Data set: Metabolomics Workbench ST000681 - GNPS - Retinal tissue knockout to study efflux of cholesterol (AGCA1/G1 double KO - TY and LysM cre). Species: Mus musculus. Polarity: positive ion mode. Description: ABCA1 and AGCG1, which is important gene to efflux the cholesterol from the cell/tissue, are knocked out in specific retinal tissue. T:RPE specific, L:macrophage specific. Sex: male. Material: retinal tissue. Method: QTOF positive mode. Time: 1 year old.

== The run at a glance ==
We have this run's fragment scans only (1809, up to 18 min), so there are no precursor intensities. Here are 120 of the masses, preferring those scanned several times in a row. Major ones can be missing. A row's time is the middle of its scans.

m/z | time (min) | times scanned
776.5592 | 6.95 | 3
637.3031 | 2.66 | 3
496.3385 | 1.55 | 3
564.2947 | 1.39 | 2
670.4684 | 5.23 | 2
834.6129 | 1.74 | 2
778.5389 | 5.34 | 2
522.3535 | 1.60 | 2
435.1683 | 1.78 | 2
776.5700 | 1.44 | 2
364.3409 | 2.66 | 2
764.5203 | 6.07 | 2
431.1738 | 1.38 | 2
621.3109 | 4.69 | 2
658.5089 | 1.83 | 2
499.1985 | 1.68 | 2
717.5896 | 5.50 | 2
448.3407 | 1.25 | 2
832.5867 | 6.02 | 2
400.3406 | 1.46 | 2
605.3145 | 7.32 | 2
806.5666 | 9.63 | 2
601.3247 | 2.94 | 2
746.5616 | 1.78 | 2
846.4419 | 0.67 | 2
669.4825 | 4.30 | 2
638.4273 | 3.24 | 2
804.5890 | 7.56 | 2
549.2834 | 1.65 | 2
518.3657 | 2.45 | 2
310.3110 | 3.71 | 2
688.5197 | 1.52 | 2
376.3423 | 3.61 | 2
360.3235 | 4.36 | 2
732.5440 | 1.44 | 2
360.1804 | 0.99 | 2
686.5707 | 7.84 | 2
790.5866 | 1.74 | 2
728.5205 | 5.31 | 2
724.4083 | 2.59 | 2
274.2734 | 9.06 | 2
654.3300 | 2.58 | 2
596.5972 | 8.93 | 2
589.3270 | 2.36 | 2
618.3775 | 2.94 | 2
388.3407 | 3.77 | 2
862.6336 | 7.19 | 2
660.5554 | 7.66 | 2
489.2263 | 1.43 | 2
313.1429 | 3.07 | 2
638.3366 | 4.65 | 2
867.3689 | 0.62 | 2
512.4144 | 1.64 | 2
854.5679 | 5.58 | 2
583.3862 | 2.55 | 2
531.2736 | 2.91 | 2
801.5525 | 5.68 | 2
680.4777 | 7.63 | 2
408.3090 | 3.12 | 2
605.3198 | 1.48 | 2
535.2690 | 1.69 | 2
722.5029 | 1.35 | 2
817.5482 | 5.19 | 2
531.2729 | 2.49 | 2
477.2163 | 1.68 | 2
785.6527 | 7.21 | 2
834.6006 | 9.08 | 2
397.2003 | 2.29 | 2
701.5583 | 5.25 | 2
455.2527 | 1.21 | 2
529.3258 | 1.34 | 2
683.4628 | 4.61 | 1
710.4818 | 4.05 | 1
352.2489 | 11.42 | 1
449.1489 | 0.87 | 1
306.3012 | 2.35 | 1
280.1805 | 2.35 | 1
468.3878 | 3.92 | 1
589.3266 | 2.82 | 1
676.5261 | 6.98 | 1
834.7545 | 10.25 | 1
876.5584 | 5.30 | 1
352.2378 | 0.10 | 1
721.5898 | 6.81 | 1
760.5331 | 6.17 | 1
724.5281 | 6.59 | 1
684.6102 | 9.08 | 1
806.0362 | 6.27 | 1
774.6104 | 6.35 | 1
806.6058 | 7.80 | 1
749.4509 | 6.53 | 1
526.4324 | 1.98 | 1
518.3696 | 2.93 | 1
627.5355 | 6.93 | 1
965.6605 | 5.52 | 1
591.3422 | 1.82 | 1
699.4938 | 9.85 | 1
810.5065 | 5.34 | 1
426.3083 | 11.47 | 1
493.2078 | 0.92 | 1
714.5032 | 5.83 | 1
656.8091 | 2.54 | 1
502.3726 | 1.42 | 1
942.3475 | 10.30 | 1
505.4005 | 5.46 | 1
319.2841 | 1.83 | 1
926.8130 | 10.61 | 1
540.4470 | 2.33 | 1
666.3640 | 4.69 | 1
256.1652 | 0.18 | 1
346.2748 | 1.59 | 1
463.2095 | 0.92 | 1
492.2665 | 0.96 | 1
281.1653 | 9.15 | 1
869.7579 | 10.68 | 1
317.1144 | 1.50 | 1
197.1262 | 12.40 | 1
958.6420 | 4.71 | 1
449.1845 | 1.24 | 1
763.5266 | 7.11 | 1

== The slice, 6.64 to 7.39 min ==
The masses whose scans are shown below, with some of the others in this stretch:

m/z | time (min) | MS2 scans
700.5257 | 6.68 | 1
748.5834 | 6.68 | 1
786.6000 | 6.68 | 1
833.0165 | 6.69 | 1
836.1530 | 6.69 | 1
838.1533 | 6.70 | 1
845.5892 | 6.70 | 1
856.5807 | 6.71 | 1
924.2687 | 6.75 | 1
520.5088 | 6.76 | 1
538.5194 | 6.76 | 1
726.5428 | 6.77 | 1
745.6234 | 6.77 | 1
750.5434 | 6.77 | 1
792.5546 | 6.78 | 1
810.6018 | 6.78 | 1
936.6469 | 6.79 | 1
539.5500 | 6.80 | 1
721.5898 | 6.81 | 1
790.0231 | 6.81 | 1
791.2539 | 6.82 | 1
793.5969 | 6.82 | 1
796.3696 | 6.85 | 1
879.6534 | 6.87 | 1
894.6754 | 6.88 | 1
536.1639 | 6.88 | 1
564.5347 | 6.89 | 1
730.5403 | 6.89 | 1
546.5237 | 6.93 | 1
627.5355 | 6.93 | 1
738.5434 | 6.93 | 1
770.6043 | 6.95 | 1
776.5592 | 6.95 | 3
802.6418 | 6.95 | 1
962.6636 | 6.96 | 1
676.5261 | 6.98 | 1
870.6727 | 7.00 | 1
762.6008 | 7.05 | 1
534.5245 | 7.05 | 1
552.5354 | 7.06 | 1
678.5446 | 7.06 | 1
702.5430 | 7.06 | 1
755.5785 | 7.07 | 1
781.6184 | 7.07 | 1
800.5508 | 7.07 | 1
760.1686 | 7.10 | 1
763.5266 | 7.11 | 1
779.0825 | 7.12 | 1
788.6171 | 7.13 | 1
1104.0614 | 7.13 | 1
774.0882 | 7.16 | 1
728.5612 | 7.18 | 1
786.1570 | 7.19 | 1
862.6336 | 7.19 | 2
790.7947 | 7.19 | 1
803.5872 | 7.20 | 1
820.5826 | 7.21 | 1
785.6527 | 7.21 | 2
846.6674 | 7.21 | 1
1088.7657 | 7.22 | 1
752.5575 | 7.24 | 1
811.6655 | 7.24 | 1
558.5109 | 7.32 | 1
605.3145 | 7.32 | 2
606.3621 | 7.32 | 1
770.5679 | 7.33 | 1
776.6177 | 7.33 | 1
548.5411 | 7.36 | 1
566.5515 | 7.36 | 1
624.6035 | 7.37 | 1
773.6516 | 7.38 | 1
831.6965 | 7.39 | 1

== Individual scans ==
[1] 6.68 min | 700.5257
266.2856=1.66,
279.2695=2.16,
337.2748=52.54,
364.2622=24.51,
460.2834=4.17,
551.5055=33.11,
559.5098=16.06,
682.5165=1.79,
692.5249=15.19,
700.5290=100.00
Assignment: Composition C39H75NO7P+; not identified further. Likely class: Glycerophospholipids.
Assigned peaks: 279.2695: C19H35O+; 337.2748: C21H37O3+; 460.2834: C23H43NO6P+; 551.5055: C35H67O4+; 559.5098: C37H67O3+; 700.5290: C39H75NO7P+ precursor

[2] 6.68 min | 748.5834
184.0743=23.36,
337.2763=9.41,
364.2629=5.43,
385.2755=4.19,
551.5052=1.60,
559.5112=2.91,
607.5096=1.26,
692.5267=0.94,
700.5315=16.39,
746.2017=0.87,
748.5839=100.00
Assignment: Fragments are those of a phosphatidylcholine. Mass fits PC 33:0, C41H82NO8P, as [M+H]+.
Assigned peaks: 184.0743: C5H15NO4P+; 385.2755: C25H37O3+; 551.5052: C35H67O4+; 607.5096: C34H72O6P+; 692.5267: C37H75NO8P+; 700.5315: C39H75NO7P+; 748.5839: C41H83NO8P+ precursor

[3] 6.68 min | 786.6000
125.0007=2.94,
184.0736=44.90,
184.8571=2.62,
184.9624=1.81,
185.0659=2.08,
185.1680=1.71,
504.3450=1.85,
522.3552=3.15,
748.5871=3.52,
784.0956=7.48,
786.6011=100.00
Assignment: phosphatidylcholine; PC 36:2; C44H84NO8P; [M+H]+.
Assigned peaks: 125.0007: C2H6O4P+; 184.0736: C5H15NO4P+; 504.3450: C26H51NO6P+; 522.3552: C26H53NO7P+; 748.5871: C41H83NO8P+; 786.6011: C44H85NO8P+ precursor

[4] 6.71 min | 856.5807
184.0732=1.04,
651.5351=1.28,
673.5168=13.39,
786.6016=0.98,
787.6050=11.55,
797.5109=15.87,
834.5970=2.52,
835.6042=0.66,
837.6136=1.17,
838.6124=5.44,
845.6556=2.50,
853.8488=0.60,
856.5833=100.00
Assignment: C48H84NNaO8P+; most likely C48H84NO8P as [M+Na]+. No structure assigned. Likely class: Glycerophospholipids.
Assigned peaks: 797.5109: C45H75NaO8P+; 856.5833: C48H84NNaO8P+ precursor

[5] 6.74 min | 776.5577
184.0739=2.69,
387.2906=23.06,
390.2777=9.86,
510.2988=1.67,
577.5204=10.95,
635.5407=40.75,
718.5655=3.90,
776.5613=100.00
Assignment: Composition C45H79NO7P+; not identified further. Likely class: Glycerophospholipids.
Assigned peaks: 184.0739: C5H15NO4P+; 387.2906: C25H39O3+; 510.2988: C27H45NO6P+; 577.5204: C37H69O4+; 635.5407: C43H71O3+; 776.5613: C45H79NO7P+ precursor

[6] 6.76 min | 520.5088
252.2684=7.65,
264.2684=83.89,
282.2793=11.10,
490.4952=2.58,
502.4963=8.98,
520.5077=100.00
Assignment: Composition C34H66NO2+; not identified further. Likely class: Sphingolipids.
Assigned peaks: 252.2684: C17H34N+; 264.2684: C18H34N+; 282.2793: C18H36NO+; 502.4963: C34H64NO+; 520.5077: C34H66NO2+ precursor

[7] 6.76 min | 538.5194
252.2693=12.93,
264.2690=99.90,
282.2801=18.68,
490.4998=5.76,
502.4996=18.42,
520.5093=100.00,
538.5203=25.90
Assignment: Cer 18:1;O2/16:0, C34H67NO3, [M+H]+; ceramide by its class-specific fragments.
Assigned peaks: 252.2693: C17H34N+; 264.2690: C18H34N+; 282.2801: C18H36NO+; 490.4998: C33H64NO+; 502.4996: C34H64NO+; 520.5093: C34H66NO2+; 538.5203: C34H68NO3+ precursor

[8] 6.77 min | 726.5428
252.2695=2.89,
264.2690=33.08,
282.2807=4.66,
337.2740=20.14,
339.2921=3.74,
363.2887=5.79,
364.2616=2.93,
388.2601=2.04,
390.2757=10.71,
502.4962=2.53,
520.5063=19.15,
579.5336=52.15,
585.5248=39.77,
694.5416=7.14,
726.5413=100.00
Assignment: Likely the lipid PE O-36:4 (C41H76NO7P, [M+H]+).
Assigned peaks: 252.2695: C17H34N+; 264.2690: C18H34N+; 282.2807: C18H36NO+; 337.2740: C21H37O3+; 363.2887: C23H39O3+; 364.2616: C18H39NO4P+; 390.2757: C20H41NO4P+; 502.4962: C34H64NO+; 579.5336: C37H71O4+; 585.5248: C39H69O3+; 726.5413: C41H77NO7P+ precursor

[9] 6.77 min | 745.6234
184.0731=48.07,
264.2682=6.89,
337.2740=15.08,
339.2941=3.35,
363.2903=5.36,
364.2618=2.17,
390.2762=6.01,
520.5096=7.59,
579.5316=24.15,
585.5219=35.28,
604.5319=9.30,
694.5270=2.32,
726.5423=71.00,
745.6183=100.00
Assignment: Fragments are those of a sphingomyelin. Mass fits SM 37:1;O2, C42H85N2O6P, as [M+H]+.
Assigned peaks: 184.0731: C5H15NO4P+; 264.2682: C18H34N+; 337.2740: C21H37O3+; 363.2903: C23H39O3+; 390.2762: C20H41NO4P+; 520.5096: C34H66NO2+; 745.6183: C42H86N2O6P+ precursor

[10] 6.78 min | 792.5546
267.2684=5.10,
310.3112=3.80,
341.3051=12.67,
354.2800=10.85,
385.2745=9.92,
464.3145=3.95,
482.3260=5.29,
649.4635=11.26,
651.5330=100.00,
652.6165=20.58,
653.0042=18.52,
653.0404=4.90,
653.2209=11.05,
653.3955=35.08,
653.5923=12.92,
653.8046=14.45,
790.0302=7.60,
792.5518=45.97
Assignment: PE 40:6, C45H78NO8P, [M+H]+; phosphatidylethanolamine by its class-specific fragments.
Assigned peaks: 267.2684: C18H35O+; 341.3051: C21H41O3+; 354.2800: C24H36NO+; 649.4635: C38H66O6P+; 792.5518: C45H79NO8P+ precursor

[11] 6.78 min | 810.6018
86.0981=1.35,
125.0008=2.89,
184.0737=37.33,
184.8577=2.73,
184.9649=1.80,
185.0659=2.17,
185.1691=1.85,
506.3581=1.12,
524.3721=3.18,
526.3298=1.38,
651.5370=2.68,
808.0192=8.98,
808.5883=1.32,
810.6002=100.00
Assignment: Level 3: PC 38:4 | C46H84NO8P | [M+H]+.
Assigned peaks: 125.0008: C2H6O4P+; 184.0737: C5H15NO4P+; 524.3721: C26H55NO7P+; 810.6002: C46H85NO8P+ precursor

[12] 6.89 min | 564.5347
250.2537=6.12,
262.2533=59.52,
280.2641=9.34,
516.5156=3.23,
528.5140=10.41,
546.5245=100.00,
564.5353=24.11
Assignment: A weak lead: Cer 36:2;O2, C36H69NO3, [M+H]+.
Assigned peaks: 250.2537: C17H32N+; 262.2533: C18H32N+; 280.2641: C18H34NO+; 528.5140: C36H66NO+; 546.5245: C36H68NO2+; 564.5353: C36H70NO3+ precursor

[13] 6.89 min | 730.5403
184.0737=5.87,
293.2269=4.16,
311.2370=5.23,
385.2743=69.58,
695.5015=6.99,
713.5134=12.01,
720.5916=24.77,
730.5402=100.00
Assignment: The fragments point to diacylglycerol: DG 22:6_22:6, C47H68O5, [M+NH4]+.
Assigned peaks: 293.2269: C22H29+; 311.2370: C22H31O+; 385.2743: C25H37O3+; 695.5015: C47H67O4+; 713.5134: C47H69O5+; 730.5402: C47H72NO5+ precursor

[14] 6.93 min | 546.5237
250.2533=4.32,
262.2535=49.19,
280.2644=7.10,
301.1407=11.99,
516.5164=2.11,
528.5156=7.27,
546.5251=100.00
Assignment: Comes out with scan 12, and the two masses fit one molecule, C36H69NO3, as [M+H]+ there and [M+H-H2O]+ here. The ion is then C36H68NO2+.
Assigned peaks: 250.2533: C17H32N+; 262.2535: C18H32N+; 280.2644: C18H34NO+; 516.5164: C35H66NO+; 528.5156: C36H66NO+; 546.5251: C36H68NO2+ precursor

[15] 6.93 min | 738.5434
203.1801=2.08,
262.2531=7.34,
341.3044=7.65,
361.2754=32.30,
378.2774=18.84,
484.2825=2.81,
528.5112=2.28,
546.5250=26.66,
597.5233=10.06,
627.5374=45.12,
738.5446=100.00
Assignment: Tentative composition C42H77NO7P+.
Assigned peaks: 203.1801: C15H23+; 262.2531: C18H32N+; 341.3044: C21H41O3+; 361.2754: C23H37O3+; 378.2774: C19H41NO4P+; 484.2825: C25H43NO6P+; 546.5250: C36H68NO2+; 597.5233: C40H69O3+; 627.5374: C41H71O4+; 738.5446: C42H77NO7P+ precursor

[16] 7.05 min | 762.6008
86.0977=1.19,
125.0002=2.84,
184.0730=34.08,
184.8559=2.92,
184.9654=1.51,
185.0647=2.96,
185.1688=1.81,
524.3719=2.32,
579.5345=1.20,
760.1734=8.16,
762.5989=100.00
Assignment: Lipid: PC 34:0 (C42H84NO8P, [M+H]+).
Assigned peaks: 125.0002: C2H6O4P+; 184.0730: C5H15NO4P+; 524.3719: C26H55NO7P+; 762.5989: C42H85NO8P+ precursor

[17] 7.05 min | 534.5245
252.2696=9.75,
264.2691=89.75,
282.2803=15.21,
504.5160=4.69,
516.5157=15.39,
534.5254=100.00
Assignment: Composition C35H68NO2+; not identified further. Likely class: Sphingolipids.
Assigned peaks: 252.2696: C17H34N+; 264.2691: C18H34N+; 282.2803: C18H36NO+; 504.5160: C34H66NO+; 516.5157: C35H66NO+; 534.5254: C35H68NO2+ precursor

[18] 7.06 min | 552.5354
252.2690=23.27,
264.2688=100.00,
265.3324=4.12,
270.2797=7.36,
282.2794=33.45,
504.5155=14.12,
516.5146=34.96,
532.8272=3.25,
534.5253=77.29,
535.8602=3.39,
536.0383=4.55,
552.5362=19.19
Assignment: The fragments point to ceramide: Cer 18:1;O2/17:0, C35H69NO3, [M+H]+.
Assigned peaks: 252.2690: C17H34N+; 264.2688: C18H34N+; 270.2797: C17H36NO+; 282.2794: C18H36NO+; 504.5155: C34H66NO+; 516.5146: C35H66NO+; 534.5253: C35H68NO2+; 552.5362: C35H70NO3+ precursor

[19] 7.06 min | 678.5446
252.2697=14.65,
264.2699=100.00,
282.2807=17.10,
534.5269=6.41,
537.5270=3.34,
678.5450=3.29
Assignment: Tentative composition C37H77NO7P+. This scan alone may not settle the call.
Assigned peaks: 252.2697: C17H34N+; 264.2699: C18H34N+; 282.2807: C18H36NO+; 534.5269: C35H68NO2+; 678.5450: C37H77NO7P+ precursor

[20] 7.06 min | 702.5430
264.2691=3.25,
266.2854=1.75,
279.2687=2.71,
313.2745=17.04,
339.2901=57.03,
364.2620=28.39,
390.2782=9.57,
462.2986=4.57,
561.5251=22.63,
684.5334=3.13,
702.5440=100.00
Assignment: Composition C39H77NO7P+; not identified further. Likely class: Glycerophospholipids.
Assigned peaks: 264.2691: C18H34N+; 279.2687: C19H35O+; 313.2745: C19H37O3+; 339.2901: C21H39O3+; 390.2782: C20H41NO4P+; 462.2986: C23H45NO6P+; 561.5251: C37H69O3+; 684.5334: C39H75NO6P+; 702.5440: C39H77NO7P+ precursor

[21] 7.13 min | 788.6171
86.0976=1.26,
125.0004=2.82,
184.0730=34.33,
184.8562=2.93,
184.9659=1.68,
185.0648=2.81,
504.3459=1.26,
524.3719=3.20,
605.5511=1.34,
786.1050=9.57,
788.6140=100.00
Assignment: PC 36:1, C44H86NO8P, [M+H]+; phosphatidylcholine by its class-specific fragments. Sum composition; the individual chains are not resolved.
Assigned peaks: 125.0004: C2H6O4P+; 184.0730: C5H15NO4P+; 524.3719: C26H55NO7P+; 788.6140: C44H87NO8P+ precursor

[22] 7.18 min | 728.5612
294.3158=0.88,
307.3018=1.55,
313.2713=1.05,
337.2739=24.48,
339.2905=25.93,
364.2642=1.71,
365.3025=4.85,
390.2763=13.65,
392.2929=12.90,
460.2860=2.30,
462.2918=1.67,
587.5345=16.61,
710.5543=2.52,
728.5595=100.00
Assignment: C41H79NO7P+; most likely C41H78NO7P as [M+H]+. No structure assigned. Likely class: Glycerophospholipids.
Assigned peaks: 307.3018: C21H39O+; 337.2739: C21H37O3+; 339.2905: C21H39O3+; 364.2642: C25H34NO+; 390.2763: C20H41NO4P+; 392.2929: C20H43NO4P+; 728.5595: C41H79NO7P+ precursor

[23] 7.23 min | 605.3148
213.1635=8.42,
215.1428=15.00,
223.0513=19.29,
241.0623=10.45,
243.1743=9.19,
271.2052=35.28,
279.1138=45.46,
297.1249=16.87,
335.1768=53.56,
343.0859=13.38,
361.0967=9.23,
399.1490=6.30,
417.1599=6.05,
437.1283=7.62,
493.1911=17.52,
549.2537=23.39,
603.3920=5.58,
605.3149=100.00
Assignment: Level 3: C33H50O6P2 | [M+H]+ | Bis (2,4-di-tert-butylphenyl) pentaerythritol diphosphite or isomer | C(C)(C)(C)c1cc(C(C)(C)C)ccc1OP1OCC2(COP(Oc3ccc(C(C)(C)C)cc3C(C)(C)C)OC2)CO1.
Assigned peaks: 213.1635: C16H21+; 215.1428: C15H19O+; 243.1743: C17H23O+; 271.2052: C19H27O+; 605.3149: C33H51O6P2+ precursor

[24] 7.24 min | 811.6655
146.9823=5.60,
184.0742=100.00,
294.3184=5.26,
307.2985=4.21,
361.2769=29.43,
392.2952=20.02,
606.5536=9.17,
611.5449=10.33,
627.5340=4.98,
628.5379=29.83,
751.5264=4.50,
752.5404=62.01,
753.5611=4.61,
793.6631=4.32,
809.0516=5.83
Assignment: C47H92N2O6P+; most likely C47H91N2O6P as [M+H]+. No structure assigned. Likely class: Sphingolipids.
Assigned peaks: 184.0742: C5H15NO4P+; 307.2985: C21H39O+; 793.6631: C47H90N2O5P+

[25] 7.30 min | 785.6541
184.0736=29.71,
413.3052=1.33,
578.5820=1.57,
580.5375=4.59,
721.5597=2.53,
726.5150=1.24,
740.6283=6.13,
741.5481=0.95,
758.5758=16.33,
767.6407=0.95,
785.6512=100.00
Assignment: Level 3: SM 40:2;O2 | C45H89N2O6P | [M+H]+.
Assigned peaks: 184.0736: C5H15NO4P+; 785.6512: C45H90N2O6P+ precursor

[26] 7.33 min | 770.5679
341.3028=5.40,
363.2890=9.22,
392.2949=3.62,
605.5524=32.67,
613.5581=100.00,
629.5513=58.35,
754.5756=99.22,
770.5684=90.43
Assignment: Lipid: PE 38:3 (C43H80NO8P, [M+H]+).
Assigned peaks: 363.2890: C23H39O3+; 605.5524: C39H73O4+; 613.5581: C41H73O3+; 629.5513: C41H73O4+; 770.5684: C43H81NO8P+ precursor

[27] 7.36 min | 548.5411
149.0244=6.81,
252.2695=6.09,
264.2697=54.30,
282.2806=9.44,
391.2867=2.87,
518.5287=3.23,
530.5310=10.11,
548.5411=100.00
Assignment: Composition C36H70NO2+; not identified further. Likely class: Sphingolipids.
Assigned peaks: 252.2695: C17H34N+; 264.2697: C18H34N+; 282.2806: C18H36NO+; 518.5287: C35H68NO+; 530.5310: C36H68NO+; 548.5411: C36H70NO2+ precursor

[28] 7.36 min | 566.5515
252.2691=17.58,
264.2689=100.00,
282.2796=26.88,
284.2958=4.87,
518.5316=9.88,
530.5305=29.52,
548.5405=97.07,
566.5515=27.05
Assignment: Level 3: Cer 18:1;O2/18:0 | C36H71NO3 | [M+H]+.
Assigned peaks: 252.2691: C17H34N+; 264.2689: C18H34N+; 282.2796: C18H36NO+; 284.2958: C18H38NO+; 518.5316: C35H68NO+; 530.5305: C36H68NO+; 548.5405: C36H70NO2+; 566.5515: C36H72NO3+ precursor

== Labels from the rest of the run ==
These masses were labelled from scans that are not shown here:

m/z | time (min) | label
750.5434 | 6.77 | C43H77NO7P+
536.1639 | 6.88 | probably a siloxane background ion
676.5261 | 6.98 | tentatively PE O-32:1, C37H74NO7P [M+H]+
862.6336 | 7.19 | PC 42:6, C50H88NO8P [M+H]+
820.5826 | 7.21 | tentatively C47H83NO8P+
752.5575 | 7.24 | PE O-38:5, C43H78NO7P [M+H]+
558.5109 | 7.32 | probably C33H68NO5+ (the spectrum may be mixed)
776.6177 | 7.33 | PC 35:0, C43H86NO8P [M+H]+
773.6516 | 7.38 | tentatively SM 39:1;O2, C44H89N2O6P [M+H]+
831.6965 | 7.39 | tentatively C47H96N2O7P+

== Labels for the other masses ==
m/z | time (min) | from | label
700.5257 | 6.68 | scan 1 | C39H75NO7P+
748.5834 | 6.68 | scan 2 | PC 33:0, C41H82NO8P [M+H]+
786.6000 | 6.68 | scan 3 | PC 36:2, C44H84NO8P [M+H]+
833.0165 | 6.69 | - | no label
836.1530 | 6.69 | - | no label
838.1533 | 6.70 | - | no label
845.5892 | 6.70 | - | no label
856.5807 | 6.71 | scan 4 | probably C48H84NO8P [M+Na]+
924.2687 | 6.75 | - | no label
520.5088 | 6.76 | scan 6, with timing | probably [M+H-H2O]+ of the molecule that gives 538.5194 (Cer 18:1;O2/16:0)
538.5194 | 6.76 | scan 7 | Cer 18:1;O2/16:0, C34H67NO3 [M+H]+
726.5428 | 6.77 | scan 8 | likely PE O-36:4, C41H76NO7P [M+H]+
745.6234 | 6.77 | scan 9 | SM 37:1;O2, C42H85N2O6P [M+H]+
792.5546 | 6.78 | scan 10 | PE 40:6, C45H78NO8P [M+H]+
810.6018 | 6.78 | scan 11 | PC 38:4, C46H84NO8P [M+H]+
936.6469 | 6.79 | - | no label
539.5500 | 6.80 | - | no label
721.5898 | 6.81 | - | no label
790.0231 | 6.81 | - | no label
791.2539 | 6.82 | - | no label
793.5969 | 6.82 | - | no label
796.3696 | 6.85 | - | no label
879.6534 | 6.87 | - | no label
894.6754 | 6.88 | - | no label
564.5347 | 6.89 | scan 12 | tentatively Cer 36:2;O2, C36H69NO3 [M+H]+
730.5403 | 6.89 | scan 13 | DG 22:6_22:6, C47H68O5 [M+NH4]+
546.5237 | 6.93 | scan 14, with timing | probably [M+H-H2O]+ of the molecule that gives 564.5347 (tentatively Cer 36:2;O2)
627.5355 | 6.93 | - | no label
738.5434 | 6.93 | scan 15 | tentatively C42H77NO7P+
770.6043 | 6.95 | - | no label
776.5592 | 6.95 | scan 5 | C45H79NO7P+
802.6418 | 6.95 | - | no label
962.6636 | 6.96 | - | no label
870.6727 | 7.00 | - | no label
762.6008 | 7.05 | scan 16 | PC 34:0, C42H84NO8P [M+H]+
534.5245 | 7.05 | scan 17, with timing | probably [M+H-H2O]+ of the molecule that gives 552.5354 (Cer 18:1;O2/17:0)
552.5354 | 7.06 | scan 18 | Cer 18:1;O2/17:0, C35H69NO3 [M+H]+
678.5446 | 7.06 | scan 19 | tentatively C37H77NO7P+
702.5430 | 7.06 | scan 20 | C39H77NO7P+
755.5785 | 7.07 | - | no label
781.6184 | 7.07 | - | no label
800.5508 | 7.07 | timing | probably [M+K]+ of the molecule that gives 762.6008 (PC 34:0)
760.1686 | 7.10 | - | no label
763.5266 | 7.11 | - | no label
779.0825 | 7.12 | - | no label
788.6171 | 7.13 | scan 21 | PC 36:1, C44H86NO8P [M+H]+
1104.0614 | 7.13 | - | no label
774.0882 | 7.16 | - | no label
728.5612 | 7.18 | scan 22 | probably C41H78NO7P [M+H]+
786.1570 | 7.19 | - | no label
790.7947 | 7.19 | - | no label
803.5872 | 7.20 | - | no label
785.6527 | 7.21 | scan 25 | SM 40:2;O2, C45H89N2O6P [M+H]+
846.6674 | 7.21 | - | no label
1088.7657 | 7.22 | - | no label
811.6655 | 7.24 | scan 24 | probably C47H91N2O6P [M+H]+
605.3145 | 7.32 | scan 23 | tentatively Bis (2,4-di-tert-butylphenyl) pentaerythritol diphosphite or an isomer, C33H50O6P2 [M+H]+, usually a lab contaminant
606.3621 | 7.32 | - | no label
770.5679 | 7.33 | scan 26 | PE 38:3, C43H80NO8P [M+H]+
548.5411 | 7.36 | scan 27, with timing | probably [M+H-H2O]+ of the molecule that gives 566.5515 (Cer 18:1;O2/18:0)
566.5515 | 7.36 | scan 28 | Cer 18:1;O2/18:0, C36H71NO3 [M+H]+
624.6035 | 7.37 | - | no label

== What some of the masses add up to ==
- At 6.76 min, 2 masses probably come from one molecule, Cer 18:1;O2/16:0 (C34H67NO3): 538.5194 [M+H]+ and 520.5088 [M+H-H2O]+.
- At 6.89 min, 2 masses probably come from one molecule, tentatively Cer 36:2;O2 (C36H69NO3): 564.5347 [M+H]+ and 546.5237 [M+H-H2O]+.
- At 7.05 min, 2 masses probably come from one molecule, PC 34:0 (C42H84NO8P): 762.6008 [M+H]+ and 800.5508 [M+K]+.
- At 7.06 min, 2 masses probably come from one molecule, Cer 18:1;O2/17:0 (C35H69NO3): 552.5354 [M+H]+ and 534.5245 [M+H-H2O]+.
- At 7.36 min, 2 masses probably come from one molecule, Cer 18:1;O2/18:0 (C36H71NO3): 566.5515 [M+H]+ and 548.5411 [M+H-H2O]+.